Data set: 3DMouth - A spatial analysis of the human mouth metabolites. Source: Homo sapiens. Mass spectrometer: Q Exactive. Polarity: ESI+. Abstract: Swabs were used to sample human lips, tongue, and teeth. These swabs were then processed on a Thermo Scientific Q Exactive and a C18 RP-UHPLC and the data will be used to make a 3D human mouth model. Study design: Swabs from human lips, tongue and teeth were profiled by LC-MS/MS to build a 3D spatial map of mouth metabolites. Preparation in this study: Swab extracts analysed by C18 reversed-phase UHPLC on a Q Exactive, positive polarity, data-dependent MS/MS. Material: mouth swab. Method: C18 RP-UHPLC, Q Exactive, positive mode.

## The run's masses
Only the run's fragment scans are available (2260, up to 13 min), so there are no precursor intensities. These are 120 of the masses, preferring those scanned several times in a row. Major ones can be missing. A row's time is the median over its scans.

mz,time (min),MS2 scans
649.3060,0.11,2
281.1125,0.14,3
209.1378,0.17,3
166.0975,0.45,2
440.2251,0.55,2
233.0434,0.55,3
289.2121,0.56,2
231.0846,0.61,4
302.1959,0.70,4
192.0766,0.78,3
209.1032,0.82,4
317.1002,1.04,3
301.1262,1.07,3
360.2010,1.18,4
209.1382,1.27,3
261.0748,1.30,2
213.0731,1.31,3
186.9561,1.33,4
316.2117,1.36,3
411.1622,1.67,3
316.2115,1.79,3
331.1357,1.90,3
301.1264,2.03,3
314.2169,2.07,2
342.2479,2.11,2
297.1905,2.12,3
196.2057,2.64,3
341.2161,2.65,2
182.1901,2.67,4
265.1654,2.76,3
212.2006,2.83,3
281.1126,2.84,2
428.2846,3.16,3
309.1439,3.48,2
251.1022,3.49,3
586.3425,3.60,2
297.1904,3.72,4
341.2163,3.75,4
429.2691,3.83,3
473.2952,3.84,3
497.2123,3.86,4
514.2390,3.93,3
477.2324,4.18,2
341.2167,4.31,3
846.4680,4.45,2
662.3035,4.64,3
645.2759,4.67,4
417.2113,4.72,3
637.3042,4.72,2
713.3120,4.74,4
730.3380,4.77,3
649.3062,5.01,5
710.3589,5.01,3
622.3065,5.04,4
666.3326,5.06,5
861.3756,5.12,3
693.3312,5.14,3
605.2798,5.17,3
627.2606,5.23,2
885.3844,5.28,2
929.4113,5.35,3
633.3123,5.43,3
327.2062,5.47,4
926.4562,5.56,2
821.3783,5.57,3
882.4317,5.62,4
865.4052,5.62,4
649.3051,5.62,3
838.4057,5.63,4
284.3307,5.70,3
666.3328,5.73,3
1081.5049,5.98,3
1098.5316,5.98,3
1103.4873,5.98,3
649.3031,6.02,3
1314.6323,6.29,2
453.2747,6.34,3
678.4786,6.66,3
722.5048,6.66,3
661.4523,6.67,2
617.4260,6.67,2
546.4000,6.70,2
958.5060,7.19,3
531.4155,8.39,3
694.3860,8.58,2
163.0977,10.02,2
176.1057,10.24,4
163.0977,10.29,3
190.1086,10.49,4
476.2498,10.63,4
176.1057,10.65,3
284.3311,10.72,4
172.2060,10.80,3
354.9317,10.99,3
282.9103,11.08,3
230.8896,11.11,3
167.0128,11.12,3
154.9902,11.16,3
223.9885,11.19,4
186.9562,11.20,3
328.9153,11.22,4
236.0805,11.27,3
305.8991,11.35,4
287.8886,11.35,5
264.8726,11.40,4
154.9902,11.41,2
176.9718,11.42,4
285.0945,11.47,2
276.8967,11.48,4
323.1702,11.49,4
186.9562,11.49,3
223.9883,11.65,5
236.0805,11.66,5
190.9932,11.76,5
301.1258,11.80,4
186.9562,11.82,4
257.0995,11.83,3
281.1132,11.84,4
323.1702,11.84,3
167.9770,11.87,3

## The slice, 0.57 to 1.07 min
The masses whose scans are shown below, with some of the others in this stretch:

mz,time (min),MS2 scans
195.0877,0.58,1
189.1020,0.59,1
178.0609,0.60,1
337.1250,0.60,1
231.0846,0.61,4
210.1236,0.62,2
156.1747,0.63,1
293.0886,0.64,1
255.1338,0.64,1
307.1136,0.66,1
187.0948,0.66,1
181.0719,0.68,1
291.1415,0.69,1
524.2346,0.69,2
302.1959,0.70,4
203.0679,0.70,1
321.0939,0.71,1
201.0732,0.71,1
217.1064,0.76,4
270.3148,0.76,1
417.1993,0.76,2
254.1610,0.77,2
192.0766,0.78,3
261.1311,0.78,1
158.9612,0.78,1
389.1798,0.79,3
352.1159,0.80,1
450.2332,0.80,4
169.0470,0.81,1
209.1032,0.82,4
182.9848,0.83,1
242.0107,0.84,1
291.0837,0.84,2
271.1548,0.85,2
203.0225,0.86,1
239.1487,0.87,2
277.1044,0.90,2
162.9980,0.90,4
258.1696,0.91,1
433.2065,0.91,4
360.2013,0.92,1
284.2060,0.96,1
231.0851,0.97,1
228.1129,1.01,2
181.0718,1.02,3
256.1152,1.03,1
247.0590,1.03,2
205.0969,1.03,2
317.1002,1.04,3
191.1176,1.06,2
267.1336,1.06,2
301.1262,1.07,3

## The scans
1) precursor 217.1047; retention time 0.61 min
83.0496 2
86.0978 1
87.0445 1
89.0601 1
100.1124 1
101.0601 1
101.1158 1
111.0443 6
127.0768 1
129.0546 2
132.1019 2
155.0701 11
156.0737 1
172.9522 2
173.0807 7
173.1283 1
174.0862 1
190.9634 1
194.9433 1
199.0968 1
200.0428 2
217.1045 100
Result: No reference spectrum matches. Formula: undetermined. By mass alone: 89.0601 C4H9O2+.

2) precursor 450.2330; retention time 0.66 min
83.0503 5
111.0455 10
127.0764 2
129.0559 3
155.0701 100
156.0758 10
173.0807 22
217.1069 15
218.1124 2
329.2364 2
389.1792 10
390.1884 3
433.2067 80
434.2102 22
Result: [M+NH4]+ of C20H32O10, probably 1,4,7,14,17,20-hexaoxacyclohexacosane-8,13,21,26-tetrone, O=C1CCCCC(=O)OCCOCCOC(=O)CCCCC(=O)OCCOCCO1. Confidence 0.74. Likely class: Carboxylic acids and derivatives.
Peak assignments:
  83.0503: C5H7O+
  111.0455: C6H7O2+
  173.0807: C8H13O4+
  217.1069: C10H17O5+
  389.1792: C18H29O9+ (C2H7NO lost)
  433.2067: C20H33O10+ (NH3 lost)
Chance of each structure for C20H32O10 [M+NH4]+:
  1,4,7,14,17,20-hexaoxacyclohexacosane-8,13,21,26-tetrone, O=C1CCCCC(=O)OCCOCCOC(=O)CCCCC(=O)OCCOCCO1, p=74%
  not listed, p=26%

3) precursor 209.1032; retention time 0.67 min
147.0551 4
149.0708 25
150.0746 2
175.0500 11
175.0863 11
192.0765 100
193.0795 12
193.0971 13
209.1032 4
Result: C9H13N4O2+; most likely C9H12N4O2 as [M+H]+. No structure assigned. Confidence 0.72.
Peak assignments:
  149.0708: C8H9N2O+ (CH4N2O lost)
  192.0765: C9H10N3O2+ (NH3 lost)
  209.1032: C9H13N4O2+ precursor
Chance of each structure for C9H12N4O2 [M+H]+:
  [3-(carbamoylamino)-4-methylphenyl]urea, Cc1ccc(NC(N)=O)cc1NC(N)=O, p=41%
  [3-(carbamoylamino)-2-methylphenyl]urea, Cc1c(NC(N)=O)cccc1NC(N)=O, p=3%
  not listed, p=56%

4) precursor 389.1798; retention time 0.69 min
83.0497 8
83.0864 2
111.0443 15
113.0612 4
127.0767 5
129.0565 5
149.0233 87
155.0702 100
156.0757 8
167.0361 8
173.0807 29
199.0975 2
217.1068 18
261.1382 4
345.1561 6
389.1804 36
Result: [M+H]+ of C18H28O9; best candidate, uncertain: 1,4,7,14,17-pentaoxacyclotricosane-8,13,18,23-tetrone, O=C1CCCCC(=O)OCCOC(=O)CCCCC(=O)OCCOCCO1. Confidence 0.65.
Peak assignments:
  83.0497: C5H7O+
  111.0443: C6H7O2+
  127.0767: C7H11O2+
  149.0233: C8H5O3+
  173.0807: C8H13O4+
  217.1068: C10H17O5+ (C8H12O4 lost)
  345.1561: C16H25O8+ (C2H4O lost)
  389.1804: C18H29O9+ precursor
Chance of each structure for C18H28O9 [M+H]+:
  1,4,7,14,17-pentaoxacyclotricosane-8,13,18,23-tetrone, O=C1CCCCC(=O)OCCOC(=O)CCCCC(=O)OCCOCCO1, p=65%
  not listed, p=35%

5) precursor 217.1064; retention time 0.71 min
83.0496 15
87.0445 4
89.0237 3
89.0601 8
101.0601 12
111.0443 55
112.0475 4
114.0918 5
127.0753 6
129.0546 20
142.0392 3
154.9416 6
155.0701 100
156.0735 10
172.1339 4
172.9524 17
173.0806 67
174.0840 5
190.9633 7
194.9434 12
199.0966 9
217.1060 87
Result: [M+H]+ of C10H16O5; best candidate, uncertain: Lactone G (AA-DEG), O=C1CCCCC(=O)OCCOCCO1. Confidence 0.62.
Peak assignments:
  83.0496: C5H7O+ (C5H10O4 lost)
  87.0445: C4H7O2+ (C6H10O3 lost)
  89.0601: C4H9O2+ (C6H8O3 lost)
  101.0601: C5H9O2+ (C5H8O3 lost)
  111.0443: C6H7O2+ (C4H10O3 lost)
  127.0753: C7H11O2+ (C3H6O3 lost)
  129.0546: C6H9O3+ (C4H8O2 lost)
  173.0806: C8H13O4+ (C2H4O lost)
  199.0966: C10H15O4+ (H2O lost)
  217.1060: C10H17O5+ precursor
Chance of each structure for C10H16O5 [M+H]+:
  Lactone G (AA-DEG), O=C1CCCCC(=O)OCCOCCO1, p=62%
  not listed, p=38%

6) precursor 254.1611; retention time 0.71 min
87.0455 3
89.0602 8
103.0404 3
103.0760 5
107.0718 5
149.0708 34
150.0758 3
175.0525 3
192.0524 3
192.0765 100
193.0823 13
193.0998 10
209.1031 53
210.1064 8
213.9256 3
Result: Tentative composition C10H24NO6+. This spectrum alone may not be enough to confirm it. Some main peaks are unassigned, so the spectrum may be mixed.

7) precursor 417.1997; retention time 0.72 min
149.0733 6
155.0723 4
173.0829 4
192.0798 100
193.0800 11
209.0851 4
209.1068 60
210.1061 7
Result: Elutes with scan 3, and together they fit one molecule, C9H12N4O2, as [M+H]+ there and [2M+H]+ here. That would make the ion C18H25N8O4+.
Peak assignments:
  173.0829: C9H9N4+
  209.1068: C14H13N2+

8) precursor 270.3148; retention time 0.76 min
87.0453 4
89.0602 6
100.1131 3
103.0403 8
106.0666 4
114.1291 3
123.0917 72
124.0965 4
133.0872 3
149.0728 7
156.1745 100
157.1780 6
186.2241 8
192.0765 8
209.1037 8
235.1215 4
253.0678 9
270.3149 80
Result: Tentative composition C18H40N+. Confidence 0.60.
Peak assignments:
  156.1745: C10H22N+ (C8H18 lost)
  270.3149: C18H40N+ precursor
Chance of each structure for C18H40N [M]+:
  dihexyl(dipropyl)azanium, CCCCCC[N+](CCC)(CCC)CCCCCC, p=27%
  not listed, p=73%

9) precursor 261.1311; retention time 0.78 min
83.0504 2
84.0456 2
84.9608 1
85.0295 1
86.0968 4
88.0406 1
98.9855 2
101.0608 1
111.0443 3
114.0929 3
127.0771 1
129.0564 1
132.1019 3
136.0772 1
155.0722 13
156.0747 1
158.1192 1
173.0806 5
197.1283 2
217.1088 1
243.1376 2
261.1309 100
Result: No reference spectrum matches. Formula: undetermined. By mass alone: 86.0968 C5H12N+, 83.0504 C5H7O+. Often a marker: 86.0968 (leucine or isoleucine immonium); isomers are possible.

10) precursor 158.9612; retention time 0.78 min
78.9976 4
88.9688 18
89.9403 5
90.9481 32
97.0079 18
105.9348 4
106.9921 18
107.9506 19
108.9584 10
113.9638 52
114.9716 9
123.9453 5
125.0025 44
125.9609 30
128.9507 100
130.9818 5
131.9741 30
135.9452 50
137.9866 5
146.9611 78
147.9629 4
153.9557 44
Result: Likely inorganic or metal-containing ion. Confidence 0.80.

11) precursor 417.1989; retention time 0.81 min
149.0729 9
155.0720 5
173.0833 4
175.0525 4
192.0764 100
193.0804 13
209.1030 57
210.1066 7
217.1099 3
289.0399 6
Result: Comes out with scan 3, and the two masses fit one molecule, C9H12N4O2, as [M+H]+ there and [2M+H]+ here. The ion is then C18H25N8O4+.
Peak assignments:
  192.0764: C9H10N3O2+
  209.1030: C9H13N4O2+

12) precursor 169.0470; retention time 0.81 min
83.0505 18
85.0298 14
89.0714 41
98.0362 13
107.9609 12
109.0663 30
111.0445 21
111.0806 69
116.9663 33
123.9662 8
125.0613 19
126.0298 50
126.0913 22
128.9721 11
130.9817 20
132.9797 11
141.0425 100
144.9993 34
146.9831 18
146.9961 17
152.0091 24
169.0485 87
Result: Tentative composition C6H10NaO4+. This scan alone may not settle the call.

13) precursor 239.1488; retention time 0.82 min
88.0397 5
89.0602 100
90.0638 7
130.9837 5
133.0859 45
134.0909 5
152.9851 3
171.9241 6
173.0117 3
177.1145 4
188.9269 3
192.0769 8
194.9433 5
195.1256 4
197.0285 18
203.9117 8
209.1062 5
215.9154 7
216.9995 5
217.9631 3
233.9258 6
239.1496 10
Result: C10H23O6+; most likely C10H22O6 as [M+H]+. No structure assigned. Confidence 0.89.
Peak assignments:
  89.0602: C4H9O2+ (C6H14O4 lost)
  239.1496: C10H23O6+ precursor
Chance of each structure for C10H22O6 [M+H]+:
  pentaethylene glycol, OCCOCCOCCOCCOCCO, p=43%
  not listed, p=57%

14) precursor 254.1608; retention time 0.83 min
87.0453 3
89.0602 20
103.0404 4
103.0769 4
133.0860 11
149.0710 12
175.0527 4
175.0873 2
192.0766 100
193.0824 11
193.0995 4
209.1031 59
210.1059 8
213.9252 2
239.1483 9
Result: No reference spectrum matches. Formula: undetermined. Losses from the precursor: C2H7N to 209.1031. By mass alone: 89.0602 C4H9O2+. Often a marker: 89.0602 (polyethylene glycol unit); isomers are possible.

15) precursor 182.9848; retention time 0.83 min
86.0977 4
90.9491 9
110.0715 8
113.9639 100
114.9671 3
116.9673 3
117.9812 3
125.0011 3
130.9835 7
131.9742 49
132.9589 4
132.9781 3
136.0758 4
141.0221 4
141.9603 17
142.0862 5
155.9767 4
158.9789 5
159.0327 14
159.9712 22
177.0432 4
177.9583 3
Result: Likely inorganic or metal-containing ion. Confidence 0.80.

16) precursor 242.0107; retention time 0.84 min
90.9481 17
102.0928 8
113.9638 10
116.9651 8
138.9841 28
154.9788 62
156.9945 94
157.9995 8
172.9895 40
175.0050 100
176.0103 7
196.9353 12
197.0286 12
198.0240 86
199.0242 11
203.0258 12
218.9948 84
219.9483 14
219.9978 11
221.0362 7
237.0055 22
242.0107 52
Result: Likely iron adduct ion: FeC8H12NO4+. Confidence 0.91.

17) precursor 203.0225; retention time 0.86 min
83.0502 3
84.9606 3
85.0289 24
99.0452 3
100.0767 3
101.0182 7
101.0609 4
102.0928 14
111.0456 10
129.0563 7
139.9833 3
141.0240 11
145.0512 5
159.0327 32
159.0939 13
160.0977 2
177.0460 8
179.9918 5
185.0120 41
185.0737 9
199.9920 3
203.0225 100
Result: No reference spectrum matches. Formula: undetermined. Losses from the precursor: H2O to 185.0120, CO2 to 159.0327. By mass alone: 99.0452 C5H7O2+, 85.0289 C4H5O2+, 83.0502 C5H7O+.

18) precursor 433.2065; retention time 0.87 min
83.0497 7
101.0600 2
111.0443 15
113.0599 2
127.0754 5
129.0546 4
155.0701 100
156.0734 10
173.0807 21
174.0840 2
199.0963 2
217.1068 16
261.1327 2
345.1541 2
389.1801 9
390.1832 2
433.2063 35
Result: [M+H]+ of C20H32O10; best candidate, uncertain: 1,4,7,14,17,20-hexaoxacyclohexacosane-8,13,21,26-tetrone, O=C1CCCCC(=O)OCCOCCOC(=O)CCCCC(=O)OCCOCCO1. Confidence 0.67. Likely class: Carboxylic acids and derivatives.
Peak assignments:
  83.0497: C5H7O+
  111.0443: C6H7O2+
  127.0754: C7H11O2+
  129.0546: C6H9O3+
  173.0807: C8H13O4+
  217.1068: C10H17O5+
  389.1801: C18H29O9+ (C2H4O lost)
  433.2063: C20H33O10+ precursor
Chance of each structure for C20H32O10 [M+H]+:
  1,4,7,14,17,20-hexaoxacyclohexacosane-8,13,21,26-tetrone, O=C1CCCCC(=O)OCCOCCOC(=O)CCCCC(=O)OCCOCCO1, p=67%
  not listed, p=33%

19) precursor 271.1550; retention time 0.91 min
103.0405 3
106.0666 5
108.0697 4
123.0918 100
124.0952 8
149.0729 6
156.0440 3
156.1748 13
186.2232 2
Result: Tentative composition C15H19N4O+. Confidence 0.70.
Peak assignments:
  106.0666: C7H8N+ (C8H11N3O lost)
  123.0918: C7H11N2+ (C8H8N2O lost)
Chance of each structure for C15H18N4O [M+H]+:
  1,3-bis(5-amino-2-methylphenyl)urea, Cc1ccc(N)cc1NC(=O)Nc1cc(N)ccc1C, p=45%
  1,3-bis(3-amino-4-methylphenyl)urea, Cc1ccc(NC(=O)Nc2ccc(C)c(N)c2)cc1N, p=5%
  1,3-bis(3-amino-2-methylphenyl)urea, Cc1c(N)cccc1NC(=O)Nc1cccc(N)c1C, p=3%
  not listed, p=47%

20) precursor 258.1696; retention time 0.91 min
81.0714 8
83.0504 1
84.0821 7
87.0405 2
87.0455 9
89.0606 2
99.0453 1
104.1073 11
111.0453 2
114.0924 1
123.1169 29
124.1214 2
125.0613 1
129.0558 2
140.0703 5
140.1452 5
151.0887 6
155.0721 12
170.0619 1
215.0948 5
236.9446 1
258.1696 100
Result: Tentative composition C13H24NO4+. Confidence 0.71.
Peak assignments:
  83.0504: C5H7O+ (C8H17NO3 lost)
  84.0821: C5H10N+ (C8H14O4 lost)
  87.0455: C4H7O2+ (C9H17NO2 lost)
  89.0606: C4H9O2+ (C9H15NO2 lost)
  99.0453: C5H7O2+ (C8H17NO2 lost)
  104.1073: C5H14NO+ (C8H10O3 lost)
  111.0453: C6H7O2+ (C7H17NO2 lost)
  114.0924: C6H12NO+ (C7H12O3 lost)
  123.1169: C9H15+ (C4H9NO4 lost)
  129.0558: C6H9O3+ (C7H15NO lost)
  140.0703: C7H10NO2+ (C6H14O2 lost)
  258.1696: C13H24NO4+ precursor
Chance of each structure for C13H23NO4 [M+H]+:
  4-oxo-4-(2,2,6,6-tetramethylpiperidin-4-yl)oxybutanoic acid, CC1(C)CC(OC(=O)CCC(=O)O)CC(C)(C)N1, p=17%
  not listed, p=83%

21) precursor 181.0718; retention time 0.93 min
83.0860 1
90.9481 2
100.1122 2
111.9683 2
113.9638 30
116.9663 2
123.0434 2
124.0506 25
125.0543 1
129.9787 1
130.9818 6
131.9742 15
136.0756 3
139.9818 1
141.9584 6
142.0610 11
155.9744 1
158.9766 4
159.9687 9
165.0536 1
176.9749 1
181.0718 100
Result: Composition C7H9N4O2+; not identified further.

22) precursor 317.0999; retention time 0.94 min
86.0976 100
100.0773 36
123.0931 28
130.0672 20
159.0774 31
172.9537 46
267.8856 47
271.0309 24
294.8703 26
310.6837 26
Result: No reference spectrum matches. Formula: undetermined. By mass alone: 123.0931 C7H11N2+, 86.0976 C5H12N+. Often a marker: 86.0976 (leucine or isoleucine immonium); isomers are possible.

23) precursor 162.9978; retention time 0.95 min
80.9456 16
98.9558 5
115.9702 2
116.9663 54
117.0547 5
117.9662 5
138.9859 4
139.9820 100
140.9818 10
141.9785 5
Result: Likely inorganic or metal-containing ion. Confidence 0.80.

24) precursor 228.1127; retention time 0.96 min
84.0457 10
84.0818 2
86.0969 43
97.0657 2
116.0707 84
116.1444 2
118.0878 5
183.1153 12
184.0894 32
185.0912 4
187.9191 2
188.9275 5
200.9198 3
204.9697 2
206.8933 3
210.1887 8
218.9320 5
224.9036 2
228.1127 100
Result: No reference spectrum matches. Formula: undetermined. By mass alone: 86.0969 C5H12N+, 84.0457 C4H6NO+. Often a marker: 86.0969 (leucine or isoleucine immonium); isomers are possible.

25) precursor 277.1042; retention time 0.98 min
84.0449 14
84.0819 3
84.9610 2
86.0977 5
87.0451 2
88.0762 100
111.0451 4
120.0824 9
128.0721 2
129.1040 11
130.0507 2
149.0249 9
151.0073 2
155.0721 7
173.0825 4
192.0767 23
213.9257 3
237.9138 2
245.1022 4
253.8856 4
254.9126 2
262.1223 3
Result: Appears at about the same time as scan 13, and together they fit one molecule, C10H22O6, as [M+H]+ there and [M+K]+ here. From this scan alone: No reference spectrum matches. Formula: undetermined. By mass alone: 88.0762 C4H10NO+, 84.0449 C4H6NO+.

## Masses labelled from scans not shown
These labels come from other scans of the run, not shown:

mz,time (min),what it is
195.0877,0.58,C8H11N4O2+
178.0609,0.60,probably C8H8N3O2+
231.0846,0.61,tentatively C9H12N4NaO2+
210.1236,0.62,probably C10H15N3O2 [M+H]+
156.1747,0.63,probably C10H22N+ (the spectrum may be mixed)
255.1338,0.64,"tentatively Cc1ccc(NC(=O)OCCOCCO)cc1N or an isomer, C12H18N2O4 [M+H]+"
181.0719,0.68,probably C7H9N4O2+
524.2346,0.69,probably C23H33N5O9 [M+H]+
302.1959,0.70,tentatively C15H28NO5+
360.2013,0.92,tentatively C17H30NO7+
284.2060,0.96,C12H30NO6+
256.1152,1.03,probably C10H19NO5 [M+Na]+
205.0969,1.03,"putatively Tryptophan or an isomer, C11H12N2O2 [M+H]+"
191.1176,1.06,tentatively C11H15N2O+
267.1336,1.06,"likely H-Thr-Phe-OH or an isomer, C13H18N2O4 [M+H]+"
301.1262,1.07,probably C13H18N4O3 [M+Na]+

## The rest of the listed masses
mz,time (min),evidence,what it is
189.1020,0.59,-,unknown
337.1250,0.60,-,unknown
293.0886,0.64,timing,probably [M+K]+ of the molecule that gives 255.1338 (tentatively Cc1ccc(NC(=O)OCCOCCO)cc1N or an isomer)
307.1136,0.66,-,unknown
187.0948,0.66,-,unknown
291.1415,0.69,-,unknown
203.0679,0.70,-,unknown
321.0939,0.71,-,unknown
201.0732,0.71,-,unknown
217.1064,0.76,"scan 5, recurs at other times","tentatively Lactone G (AA-DEG), C10H16O5 [M+H]+, usually a lab contaminant (perhaps background, or a peak's tail)"
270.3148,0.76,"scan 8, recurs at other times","tentatively C18H40N+ (perhaps background, or a peak's tail)"
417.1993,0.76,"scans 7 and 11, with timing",probably [2M+H]+ of the molecule that gives 209.1032 (C9H12N4O2)
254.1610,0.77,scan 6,tentatively C10H24NO6+ (the spectrum may be mixed)
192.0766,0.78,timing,probably [M+H-NH3]+ of the molecule that gives 209.1032 (C9H12N4O2)
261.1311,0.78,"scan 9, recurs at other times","unknown (perhaps background, or a peak's tail)"
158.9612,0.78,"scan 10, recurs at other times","probably an inorganic or metal-containing ion (perhaps background, or a peak's tail)"
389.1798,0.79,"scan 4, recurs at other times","tentatively 1,4,7,14,17-pentaoxacyclotricosane-8,13,18,23-tetrone, C18H28O9 [M+H]+, usually a lab contaminant (perhaps background, or a peak's tail)"
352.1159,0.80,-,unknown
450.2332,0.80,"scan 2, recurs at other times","likely 1,4,7,14,17,20-hexaoxacyclohexacosane-8,13,21,26-tetrone, C20H32O10 [M+NH4]+, usually a lab contaminant (perhaps background, or a peak's tail)"
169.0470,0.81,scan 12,tentatively C6H10NaO4+
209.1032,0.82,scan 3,probably C9H12N4O2 [M+H]+
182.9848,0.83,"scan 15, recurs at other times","probably an inorganic or metal-containing ion (perhaps background, or a peak's tail)"
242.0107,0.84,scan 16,probably an iron adduct ion
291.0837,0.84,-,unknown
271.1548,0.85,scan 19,tentatively C15H19N4O+
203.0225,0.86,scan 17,unknown
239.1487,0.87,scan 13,probably C10H22O6 [M+H]+
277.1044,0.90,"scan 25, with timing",probably [M+K]+ of the molecule that gives 239.1487 (C10H22O6)
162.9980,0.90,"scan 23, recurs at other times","probably an inorganic or metal-containing ion (perhaps background, or a peak's tail)"
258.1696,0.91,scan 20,tentatively C13H24NO4+
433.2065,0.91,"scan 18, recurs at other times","tentatively 1,4,7,14,17,20-hexaoxacyclohexacosane-8,13,21,26-tetrone, C20H32O10 [M+H]+, usually a lab contaminant (perhaps background, or a peak's tail)"
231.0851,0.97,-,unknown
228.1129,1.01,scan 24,unknown
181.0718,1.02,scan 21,probably C7H9N4O2+
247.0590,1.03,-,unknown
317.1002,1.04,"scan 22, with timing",probably [M+K]+ of the molecule that gives 301.1262 (C13H18N4O3)

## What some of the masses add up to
- At 0.64 min, 2 masses probably come from one molecule, tentatively Cc1ccc(NC(=O)OCCOCCO)cc1N or an isomer (C12H18N2O4): 255.1338 [M+H]+ and 293.0886 [M+K]+.
- At 0.82 min, 3 masses probably come from one molecule, C9H12N4O2: 209.1032 [M+H]+, 417.1993 [2M+H]+ and 192.0766 [M+H-NH3]+.
- At 0.87 min, 2 masses probably come from one molecule, C10H22O6: 239.1487 [M+H]+ and 277.1044 [M+K]+.
- At 1.07 min, 2 masses probably come from one molecule, C13H18N4O3: 301.1262 [M+Na]+ and 317.1002 [M+K]+.